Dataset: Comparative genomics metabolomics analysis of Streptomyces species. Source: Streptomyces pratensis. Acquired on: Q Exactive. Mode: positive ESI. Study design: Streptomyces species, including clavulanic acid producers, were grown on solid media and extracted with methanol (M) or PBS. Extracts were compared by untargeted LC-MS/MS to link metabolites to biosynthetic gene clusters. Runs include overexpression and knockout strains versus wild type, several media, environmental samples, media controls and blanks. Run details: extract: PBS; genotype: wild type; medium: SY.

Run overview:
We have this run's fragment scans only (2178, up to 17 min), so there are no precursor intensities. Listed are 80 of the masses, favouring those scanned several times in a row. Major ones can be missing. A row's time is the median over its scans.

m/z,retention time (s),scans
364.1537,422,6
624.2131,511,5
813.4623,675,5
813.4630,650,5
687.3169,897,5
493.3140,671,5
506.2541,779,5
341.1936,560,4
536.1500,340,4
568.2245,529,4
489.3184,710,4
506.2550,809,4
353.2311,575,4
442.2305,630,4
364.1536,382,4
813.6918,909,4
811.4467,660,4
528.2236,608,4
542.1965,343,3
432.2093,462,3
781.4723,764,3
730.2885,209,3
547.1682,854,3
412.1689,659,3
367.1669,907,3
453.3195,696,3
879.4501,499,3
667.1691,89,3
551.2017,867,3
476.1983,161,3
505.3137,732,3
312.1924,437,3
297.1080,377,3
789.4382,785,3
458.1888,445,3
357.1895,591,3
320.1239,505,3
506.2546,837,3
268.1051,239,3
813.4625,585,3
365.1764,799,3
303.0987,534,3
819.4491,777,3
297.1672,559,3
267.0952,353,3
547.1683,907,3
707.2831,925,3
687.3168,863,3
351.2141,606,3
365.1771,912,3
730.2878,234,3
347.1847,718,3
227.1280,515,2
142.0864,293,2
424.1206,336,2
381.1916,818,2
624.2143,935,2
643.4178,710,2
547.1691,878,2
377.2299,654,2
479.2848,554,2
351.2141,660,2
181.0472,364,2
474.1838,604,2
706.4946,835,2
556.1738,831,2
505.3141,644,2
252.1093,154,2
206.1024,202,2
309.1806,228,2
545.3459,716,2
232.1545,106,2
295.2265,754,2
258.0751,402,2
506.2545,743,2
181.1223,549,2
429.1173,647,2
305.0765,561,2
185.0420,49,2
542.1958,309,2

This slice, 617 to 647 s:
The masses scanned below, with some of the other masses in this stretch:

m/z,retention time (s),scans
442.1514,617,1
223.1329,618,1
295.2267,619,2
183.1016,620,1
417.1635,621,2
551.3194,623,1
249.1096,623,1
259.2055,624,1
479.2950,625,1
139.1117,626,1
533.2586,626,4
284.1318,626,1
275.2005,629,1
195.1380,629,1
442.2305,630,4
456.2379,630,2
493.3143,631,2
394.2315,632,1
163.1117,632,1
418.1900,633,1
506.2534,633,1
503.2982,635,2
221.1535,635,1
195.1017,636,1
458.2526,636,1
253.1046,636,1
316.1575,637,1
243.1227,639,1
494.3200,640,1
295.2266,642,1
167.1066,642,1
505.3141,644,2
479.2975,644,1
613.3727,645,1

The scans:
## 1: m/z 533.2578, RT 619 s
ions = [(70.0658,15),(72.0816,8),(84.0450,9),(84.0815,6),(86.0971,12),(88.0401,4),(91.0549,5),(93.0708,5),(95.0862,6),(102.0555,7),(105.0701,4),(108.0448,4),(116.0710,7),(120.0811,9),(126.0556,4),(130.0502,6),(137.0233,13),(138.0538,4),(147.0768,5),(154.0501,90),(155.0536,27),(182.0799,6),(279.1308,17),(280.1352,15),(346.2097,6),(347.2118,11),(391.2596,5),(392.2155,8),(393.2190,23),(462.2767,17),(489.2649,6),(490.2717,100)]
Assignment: Small ions: 154.0501 C7H8NO3+, 147.0768 C5H11N2O3+, 130.0502 C5H8NO3+, 120.0811 C8H10N+, 116.0710 C5H10NO2+, 102.0555 C4H8NO2+, 95.0862 C7H11+, 86.0971 C5H12N+, 84.0815 C5H10N+, 84.0450 C4H6NO+, 70.0658 C4H8N+. Formula: undetermined. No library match.

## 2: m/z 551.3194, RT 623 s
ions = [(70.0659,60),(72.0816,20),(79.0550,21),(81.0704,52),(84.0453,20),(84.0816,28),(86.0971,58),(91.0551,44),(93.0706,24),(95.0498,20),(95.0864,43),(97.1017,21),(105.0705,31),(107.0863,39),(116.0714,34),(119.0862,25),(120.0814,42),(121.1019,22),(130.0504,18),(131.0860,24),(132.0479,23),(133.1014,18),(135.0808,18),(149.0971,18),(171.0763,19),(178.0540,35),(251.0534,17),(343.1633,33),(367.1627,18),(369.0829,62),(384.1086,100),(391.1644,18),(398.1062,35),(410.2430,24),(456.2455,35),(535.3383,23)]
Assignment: Small ions: 171.0763 C7H11N2O3+, 135.0808 C9H11O+, 133.1014 C10H13+, 131.0860 C10H11+, 130.0504 C5H8NO3+, 121.1019 C9H13+, 120.0814 C8H10N+, 119.0862 C9H11+, 116.0714 C5H10NO2+, 105.0705 C8H9+, 97.1017 C7H13+, 95.0498 C6H7O+, 93.0706 C7H9+, 86.0971 C5H12N+, 81.0704 C6H9+. Possible markers: 120.0814 (phenylalanine immonium), 86.0971 (leucine or isoleucine immonium). Formula: undetermined. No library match.

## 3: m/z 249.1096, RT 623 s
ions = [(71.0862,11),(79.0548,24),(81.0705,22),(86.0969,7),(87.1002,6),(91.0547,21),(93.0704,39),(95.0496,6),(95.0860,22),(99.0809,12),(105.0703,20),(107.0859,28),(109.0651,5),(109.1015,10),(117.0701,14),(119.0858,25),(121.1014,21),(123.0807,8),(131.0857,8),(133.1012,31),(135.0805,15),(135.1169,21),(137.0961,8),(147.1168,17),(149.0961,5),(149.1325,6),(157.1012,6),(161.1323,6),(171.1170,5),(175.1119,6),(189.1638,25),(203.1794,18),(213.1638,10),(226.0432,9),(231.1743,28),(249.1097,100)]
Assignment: Small ions: 149.1325 C11H17+, 149.0961 C10H13O+, 147.1168 C11H15+, 137.0961 C9H13O+, 135.1169 C10H15+, 135.0805 C9H11O+, 133.1012 C10H13+, 123.0807 C8H11O+, 121.1014 C9H13+, 119.0858 C9H11+, 109.1015 C8H13+, 109.0651 C7H9O+, 107.0859 C8H11+, 105.0703 C8H9+, 99.0809 C6H11O+, 95.0860 C7H11+, 95.0496 C6H7O+, 93.0704 C7H9+, 91.0547 C7H7+, 86.0969 C5H12N+, 81.0705 C6H9+, 79.0548 C6H7+, 71.0862 C5H11+. Possible markers: 91.0547 (benzyl or tropylium), 86.0969 (leucine or isoleucine immonium). Formula: undetermined. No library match.

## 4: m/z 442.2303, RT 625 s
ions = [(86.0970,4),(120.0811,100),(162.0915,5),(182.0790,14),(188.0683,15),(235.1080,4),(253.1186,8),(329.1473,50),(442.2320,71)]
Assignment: Likely formula C22H33N3O5 ([M+Na]+, ion C22H33N3NaO5+). A better scan would help confirm this. (p = 0.87).
Fragment ions:
  86.0970 C5H12N+
  120.0811 C8H10N+
  162.0915 C10H12NO+
  182.0790 C7H13NNaO3+
  188.0683 C9H11NNaO2+
  235.1080 C12H15N2O3+
  253.1186 C12H17N2O4+ loss of C10H16NNaO
  329.1473 C16H22N2NaO4+ loss of C6H11NO
  442.2320 precursor

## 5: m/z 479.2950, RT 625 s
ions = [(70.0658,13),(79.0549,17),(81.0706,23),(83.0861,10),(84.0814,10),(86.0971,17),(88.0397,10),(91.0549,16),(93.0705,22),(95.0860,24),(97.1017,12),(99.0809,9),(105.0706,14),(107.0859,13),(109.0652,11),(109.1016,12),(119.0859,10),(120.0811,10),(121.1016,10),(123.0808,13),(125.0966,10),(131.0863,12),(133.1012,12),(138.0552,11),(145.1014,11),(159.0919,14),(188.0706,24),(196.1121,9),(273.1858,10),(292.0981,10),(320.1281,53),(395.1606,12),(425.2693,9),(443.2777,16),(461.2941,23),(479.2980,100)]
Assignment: Small ions: 159.0919 C10H11N2+, 145.1014 C11H13+, 138.0552 C7H8NO2+, 133.1012 C10H13+, 131.0863 C10H11+, 125.0966 C8H13O+, 123.0808 C8H11O+, 121.1016 C9H13+, 120.0811 C8H10N+, 119.0859 C9H11+, 109.1016 C8H13+, 109.0652 C7H9O+, 107.0859 C8H11+, 105.0706 C8H9+, 99.0809 C6H11O+, 97.1017 C7H13+, 95.0860 C7H11+, 93.0705 C7H9+, 91.0549 C7H7+, 88.0397 C3H6NO2+, 86.0971 C5H12N+, 84.0814 C5H10N+, 83.0861 C6H11+, 81.0706 C6H9+, 79.0549 C6H7+, 70.0658 C4H8N+. Possible markers: 159.0919 (tryptophan immonium), 120.0811 (phenylalanine immonium), 91.0549 (benzyl or tropylium). Formula: undetermined. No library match.

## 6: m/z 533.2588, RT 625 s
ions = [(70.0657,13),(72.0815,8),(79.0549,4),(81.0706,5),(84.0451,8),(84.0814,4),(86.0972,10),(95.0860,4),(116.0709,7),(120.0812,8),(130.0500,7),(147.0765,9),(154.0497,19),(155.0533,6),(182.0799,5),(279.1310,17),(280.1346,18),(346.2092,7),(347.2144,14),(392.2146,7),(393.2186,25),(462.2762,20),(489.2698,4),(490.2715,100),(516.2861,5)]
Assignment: Small ions: 154.0497 C7H8NO3+, 147.0765 C5H11N2O3+, 130.0500 C5H8NO3+, 120.0812 C8H10N+, 116.0709 C5H10NO2+, 86.0972 C5H12N+, 84.0451 C4H6NO+, 81.0706 C6H9+, 72.0815 C4H10N+, 70.0657 C4H8N+. Formula: undetermined. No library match.

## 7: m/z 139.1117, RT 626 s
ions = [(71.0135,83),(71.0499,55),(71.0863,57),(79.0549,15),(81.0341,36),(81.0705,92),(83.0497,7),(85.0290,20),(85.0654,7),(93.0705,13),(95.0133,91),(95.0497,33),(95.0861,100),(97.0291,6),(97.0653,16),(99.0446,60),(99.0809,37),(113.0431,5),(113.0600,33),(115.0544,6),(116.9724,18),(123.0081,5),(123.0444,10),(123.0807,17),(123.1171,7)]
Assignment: Ion formula C9H15O+; adduct and structure open. (p = 0.99).
Fragment ions:
  71.0499 C4H7O+ loss of C5H8
  71.0863 C5H11+ loss of C4H4O
  79.0549 C6H7+ loss of C3H8O
  81.0341 C5H5O+ loss of C4H10
  81.0705 C6H9+ loss of C3H6O
  83.0497 C5H7O+ loss of C4H8
  85.0654 C5H9O+ loss of C4H6
  93.0705 C7H9+ loss of C2H6O
  95.0497 C6H7O+ loss of C3H8
  95.0861 C7H11+ loss of C2H4O
  97.0653 C6H9O+ loss of C3H6
  99.0809 C6H11O+ loss of C3H4
  123.0807 C8H11O+ loss of CH4

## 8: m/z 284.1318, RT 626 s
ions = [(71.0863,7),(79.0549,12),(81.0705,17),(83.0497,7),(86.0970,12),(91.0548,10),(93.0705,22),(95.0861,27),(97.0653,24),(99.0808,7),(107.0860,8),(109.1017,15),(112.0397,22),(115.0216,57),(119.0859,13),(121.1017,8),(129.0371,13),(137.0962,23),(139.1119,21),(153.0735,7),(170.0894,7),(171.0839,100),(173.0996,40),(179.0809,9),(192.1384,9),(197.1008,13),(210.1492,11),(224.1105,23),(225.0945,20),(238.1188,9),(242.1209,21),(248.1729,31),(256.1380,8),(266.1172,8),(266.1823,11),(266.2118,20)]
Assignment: Likely formula C14H21NO3S ([M+H]+, ion C14H22NO3S+). (p = 0.79).
Fragment ions:
  71.0863 C5H11+
  79.0549 C6H7+
  81.0705 C6H9+
  83.0497 C5H7O+
  86.0970 C5H12N+ loss of C9H10O3S
  91.0548 C7H7+ loss of C7H15NO3S
  93.0705 C7H9+ loss of C7H13NO3S
  95.0861 C7H11+ loss of C7H11NO3S
  97.0653 C6H9O+ loss of C8H13NO2S
  99.0808 C6H11O+ loss of C8H11NO2S
  107.0860 C8H11+ loss of C6H11NO3S
  109.1017 C8H13+ loss of C6H9NO3S
  112.0397 C5H6NO2+ loss of C9H16OS
  115.0216 C5H7OS+ loss of C9H15NO2
  119.0859 C9H11+ loss of C5H11NO3S
  121.1017 C9H13+ loss of C5H9NO3S
  129.0371 C6H9OS+ loss of C8H13NO2
  137.0962 C9H13O+ loss of C5H9NO2S
  139.1119 C9H15O+ loss of C5H7NO2S
  153.0735 C9H13S+ loss of C5H9NO3
  171.0839 C9H15OS+ loss of C5H7NO2
  173.0996 C9H17OS+ loss of C5H5NO2
  192.1384 C12H18NO+ loss of C2H4O2S
  197.1008 C11H17OS+ loss of C3H5NO2
  210.1492 C12H20NO2+ loss of C2H2OS
  224.1105 C12H18NOS+ loss of C2H4O2
  225.0945 C12H17O2S+ loss of C2H5NO
  242.1209 C12H20NO2S+ loss of C2H2O
  256.1380 C13H22NO2S+ loss of CO

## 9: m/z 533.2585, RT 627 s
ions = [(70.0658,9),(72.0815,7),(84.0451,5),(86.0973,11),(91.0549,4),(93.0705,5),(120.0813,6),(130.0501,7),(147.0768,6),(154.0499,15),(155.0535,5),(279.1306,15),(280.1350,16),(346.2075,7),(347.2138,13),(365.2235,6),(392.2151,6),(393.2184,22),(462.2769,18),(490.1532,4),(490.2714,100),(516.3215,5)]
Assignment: Small ions: 154.0499 C7H8NO3+, 147.0768 C5H11N2O3+, 130.0501 C5H8NO3+, 120.0813 C8H10N+, 93.0705 C7H9+, 72.0815 C4H10N+, 70.0658 C4H8N+. Formula: undetermined. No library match.

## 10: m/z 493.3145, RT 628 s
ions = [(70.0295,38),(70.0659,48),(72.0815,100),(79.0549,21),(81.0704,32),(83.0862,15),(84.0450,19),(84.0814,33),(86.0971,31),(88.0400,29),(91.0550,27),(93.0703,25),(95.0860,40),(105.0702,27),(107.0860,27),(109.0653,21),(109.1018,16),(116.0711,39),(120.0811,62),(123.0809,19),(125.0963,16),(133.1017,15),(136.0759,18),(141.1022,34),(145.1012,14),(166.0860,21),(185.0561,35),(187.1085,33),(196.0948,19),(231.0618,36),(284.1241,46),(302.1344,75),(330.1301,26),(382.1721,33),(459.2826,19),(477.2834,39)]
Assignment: Small ions: 145.1012 C11H13+, 141.1022 C7H13N2O+, 136.0759 C8H10NO+, 133.1017 C10H13+, 125.0963 C8H13O+, 123.0809 C8H11O+, 120.0811 C8H10N+, 116.0711 C5H10NO2+, 109.1018 C8H13+, 109.0653 C7H9O+, 107.0860 C8H11+, 105.0702 C8H9+, 95.0860 C7H11+, 93.0703 C7H9+, 88.0400 C3H6NO2+, 86.0971 C5H12N+, 84.0814 C5H10N+, 84.0450 C4H6NO+, 83.0862 C6H11+, 81.0704 C6H9+, 79.0549 C6H7+. Possible markers: 136.0759 (tyrosine immonium), 120.0811 (phenylalanine immonium), 86.0971 (leucine or isoleucine immonium). Formula: undetermined. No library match.

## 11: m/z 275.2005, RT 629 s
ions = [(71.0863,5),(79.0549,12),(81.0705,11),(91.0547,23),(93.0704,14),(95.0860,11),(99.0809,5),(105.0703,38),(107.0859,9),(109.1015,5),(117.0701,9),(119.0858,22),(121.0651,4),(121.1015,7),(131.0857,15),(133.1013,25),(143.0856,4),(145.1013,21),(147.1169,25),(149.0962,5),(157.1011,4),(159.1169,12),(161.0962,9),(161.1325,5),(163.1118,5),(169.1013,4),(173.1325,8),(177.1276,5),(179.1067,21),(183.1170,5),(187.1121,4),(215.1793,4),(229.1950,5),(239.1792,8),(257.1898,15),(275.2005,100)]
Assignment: Ion formula C18H27O2+; adduct and structure open. (p = 1.00). Likely class: Fatty Acyls.
Fragment ions:
  71.0863 C5H11+
  79.0549 C6H7+ loss of C12H20O2
  81.0705 C6H9+ loss of C12H18O2
  91.0547 C7H7+ loss of C11H20O2
  93.0704 C7H9+ loss of C11H18O2
  95.0860 C7H11+ loss of C11H16O2
  99.0809 C6H11O+ loss of C12H16O
  105.0703 C8H9+ loss of C10H18O2
  107.0859 C8H11+ loss of C10H16O2
  109.1015 C8H13+ loss of C10H14O2
  117.0701 C9H9+ loss of C9H18O2
  119.0858 C9H11+ loss of C9H16O2
  121.0651 C8H9O+ loss of C10H18O
  121.1015 C9H13+ loss of C9H14O2
  131.0857 C10H11+ loss of C8H16O2
  133.1013 C10H13+ loss of C8H14O2
  143.0856 C11H11+ loss of C7H16O2
  145.1013 C11H13+ loss of C7H14O2
  147.1169 C11H15+ loss of C7H12O2
  149.0962 C10H13O+ loss of C8H14O
  157.1011 C12H13+ loss of C6H14O2
  159.1169 C12H15+ loss of C6H12O2
  161.0962 C11H13O+ loss of C7H14O
  161.1325 C12H17+ loss of C6H10O2
  163.1118 C11H15O+ loss of C7H12O
  173.1325 C13H17+ loss of C5H10O2
  177.1276 C12H17O+ loss of C6H10O
  179.1067 C11H15O2+ loss of C7H12
  187.1121 C13H15O+ loss of C5H12O
  215.1793 C16H23+ loss of C2H4O2
  229.1950 C17H25+ loss of CH2O2
  239.1792 C18H23+ loss of 2 H2O
  257.1898 C18H25O+ loss of H2O
  275.2005 precursor

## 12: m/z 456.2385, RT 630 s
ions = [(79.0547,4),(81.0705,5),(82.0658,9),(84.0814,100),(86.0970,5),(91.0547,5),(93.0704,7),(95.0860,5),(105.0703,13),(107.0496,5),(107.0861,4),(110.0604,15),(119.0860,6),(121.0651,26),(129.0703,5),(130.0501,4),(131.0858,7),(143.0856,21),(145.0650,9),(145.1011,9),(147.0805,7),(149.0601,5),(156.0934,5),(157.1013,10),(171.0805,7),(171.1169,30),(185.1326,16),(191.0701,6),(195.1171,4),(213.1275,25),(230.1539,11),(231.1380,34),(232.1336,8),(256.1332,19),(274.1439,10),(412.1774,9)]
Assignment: Ion formula C26H34NO6+; adduct and structure open. A better scan would help confirm this. (p = 0.93).
Fragment ions:
  79.0547 C6H7+
  81.0705 C6H9+
  82.0658 C5H8N+
  84.0814 C5H10N+
  86.0970 C5H12N+
  91.0547 C7H7+
  93.0704 C7H9+
  95.0860 C7H11+
  105.0703 C8H9+
  107.0496 C7H7O+
  107.0861 C8H11+
  110.0604 C6H8NO+
  119.0860 C9H11+
  121.0651 C8H9O+
  129.0703 C10H9+
  130.0501 C5H8NO3+
  131.0858 C10H11+
  143.0856 C11H11+
  145.0650 C10H9O+
  145.1011 C11H13+
  147.0805 C10H11O+
  149.0601 C9H9O2+
  157.1013 C12H13+
  171.0805 C12H11O+
  171.1169 C13H15+
  185.1326 C14H17+
  191.0701 C11H11O3+
  195.1171 C15H15+
  213.1275 C15H17O+
  230.1539 C15H20NO+
  231.1380 C15H19O2+
  232.1336 C14H18NO2+
  256.1332 C16H18NO2+
  274.1439 C16H20NO3+ loss of C10H14O3
  412.1774 C23H26NO6+ loss of C3H8

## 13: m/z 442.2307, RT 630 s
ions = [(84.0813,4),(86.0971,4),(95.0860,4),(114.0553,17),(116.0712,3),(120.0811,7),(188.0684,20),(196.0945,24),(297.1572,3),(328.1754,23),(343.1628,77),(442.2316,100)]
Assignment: Likely formula C22H33N3O5 ([M+Na]+, ion C22H33N3NaO5+). (p = 0.99). Likely class: Polypeptides.
Fragment ions:
  84.0813 C5H10N+
  86.0971 C5H12N+
  95.0860 C7H11+
  114.0553 C5H8NO2+
  116.0712 C5H10NO2+
  120.0811 C8H10N+
  188.0684 C9H11NNaO2+
  196.0945 C8H15NNaO3+
  297.1572 C16H22N2NaO2+ loss of C6H11NO3
  328.1754 C17H25N2NaO3+•
  343.1628 C17H24N2NaO4+ loss of C5H9NO
  442.2316 precursor

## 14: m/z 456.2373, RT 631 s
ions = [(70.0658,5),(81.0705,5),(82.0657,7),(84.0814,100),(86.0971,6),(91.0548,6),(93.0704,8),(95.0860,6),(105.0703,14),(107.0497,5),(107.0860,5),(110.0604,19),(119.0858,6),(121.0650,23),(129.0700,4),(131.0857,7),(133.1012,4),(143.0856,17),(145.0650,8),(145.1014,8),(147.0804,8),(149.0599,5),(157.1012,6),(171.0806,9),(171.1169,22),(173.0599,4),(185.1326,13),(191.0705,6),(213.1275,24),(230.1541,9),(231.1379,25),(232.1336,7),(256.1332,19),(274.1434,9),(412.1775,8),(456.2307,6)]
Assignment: Ion formula C26H34NO6+; adduct and structure open. A better scan would help confirm this. (p = 0.92).
Fragment ions:
  70.0658 C4H8N+
  81.0705 C6H9+
  82.0657 C5H8N+
  84.0814 C5H10N+
  86.0971 C5H12N+
  91.0548 C7H7+
  93.0704 C7H9+
  95.0860 C7H11+
  105.0703 C8H9+
  107.0497 C7H7O+
  107.0860 C8H11+
  110.0604 C6H8NO+
  119.0858 C9H11+
  121.0650 C8H9O+
  129.0700 C10H9+
  131.0857 C10H11+
  133.1012 C10H13+
  143.0856 C11H11+
  145.0650 C10H9O+
  145.1014 C11H13+
  147.0804 C10H11O+
  149.0599 C9H9O2+
  157.1012 C12H13+
  171.0806 C12H11O+
  171.1169 C13H15+
  173.0599 C11H9O2+
  185.1326 C14H17+
  191.0705 C11H11O3+
  213.1275 C15H17O+
  230.1541 C15H20NO+
  231.1379 C15H19O2+
  232.1336 C14H18NO2+
  256.1332 C16H18NO2+
  274.1434 C16H20NO3+ loss of C10H14O3
  412.1775 C23H26NO6+ loss of C3H8
Structure candidates for C26H33NO6 [M+H]+, most likely first:
  COC1C=CC=CC=CCC(O)C(C)C(O)C(C)=CCCC2=CC(=O)C=C(NC(=O)C1)C2=O: 0.16
  other: 0.84

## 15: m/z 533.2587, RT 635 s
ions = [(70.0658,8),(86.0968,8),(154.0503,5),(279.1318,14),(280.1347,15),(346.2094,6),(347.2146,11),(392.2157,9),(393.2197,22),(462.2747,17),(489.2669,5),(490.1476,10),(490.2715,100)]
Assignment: Small ions: 86.0968 C5H12N+, 70.0658 C4H8N+. Formula: undetermined. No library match.

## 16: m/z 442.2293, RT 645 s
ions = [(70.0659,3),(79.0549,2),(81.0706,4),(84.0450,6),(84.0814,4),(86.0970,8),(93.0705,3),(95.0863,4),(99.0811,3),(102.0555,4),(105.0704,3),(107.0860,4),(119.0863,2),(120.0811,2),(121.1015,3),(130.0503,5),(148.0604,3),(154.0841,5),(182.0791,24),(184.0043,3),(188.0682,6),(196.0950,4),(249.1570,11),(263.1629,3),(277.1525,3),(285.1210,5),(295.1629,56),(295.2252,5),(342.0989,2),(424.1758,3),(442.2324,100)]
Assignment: Small ions: 130.0503 C5H8NO3+, 107.0860 C8H11+, 105.0704 C8H9+, 102.0555 C4H8NO2+, 95.0863 C7H11+, 93.0705 C7H9+, 86.0970 C5H12N+, 84.0814 C5H10N+, 84.0450 C4H6NO+. Formula: undetermined. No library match.

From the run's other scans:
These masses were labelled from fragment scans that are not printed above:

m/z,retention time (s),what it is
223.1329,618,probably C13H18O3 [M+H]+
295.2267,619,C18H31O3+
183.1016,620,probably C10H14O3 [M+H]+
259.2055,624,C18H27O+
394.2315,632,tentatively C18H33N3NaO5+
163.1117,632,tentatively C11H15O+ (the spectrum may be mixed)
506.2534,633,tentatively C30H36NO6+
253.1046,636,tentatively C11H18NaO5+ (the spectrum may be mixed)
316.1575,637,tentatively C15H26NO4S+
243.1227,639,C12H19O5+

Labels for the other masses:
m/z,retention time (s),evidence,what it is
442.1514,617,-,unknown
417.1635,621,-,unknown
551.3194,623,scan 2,unknown
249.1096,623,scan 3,unknown
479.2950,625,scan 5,unknown
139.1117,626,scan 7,C9H15O+
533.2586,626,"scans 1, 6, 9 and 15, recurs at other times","unknown (perhaps background, or a peak's tail)"
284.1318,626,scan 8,probably C14H21NO3S [M+H]+
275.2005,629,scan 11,C18H27O2+
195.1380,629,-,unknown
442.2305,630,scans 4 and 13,probably C22H33N3O5 [M+Na]+
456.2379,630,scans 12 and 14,probably C26H34NO6+
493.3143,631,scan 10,unknown
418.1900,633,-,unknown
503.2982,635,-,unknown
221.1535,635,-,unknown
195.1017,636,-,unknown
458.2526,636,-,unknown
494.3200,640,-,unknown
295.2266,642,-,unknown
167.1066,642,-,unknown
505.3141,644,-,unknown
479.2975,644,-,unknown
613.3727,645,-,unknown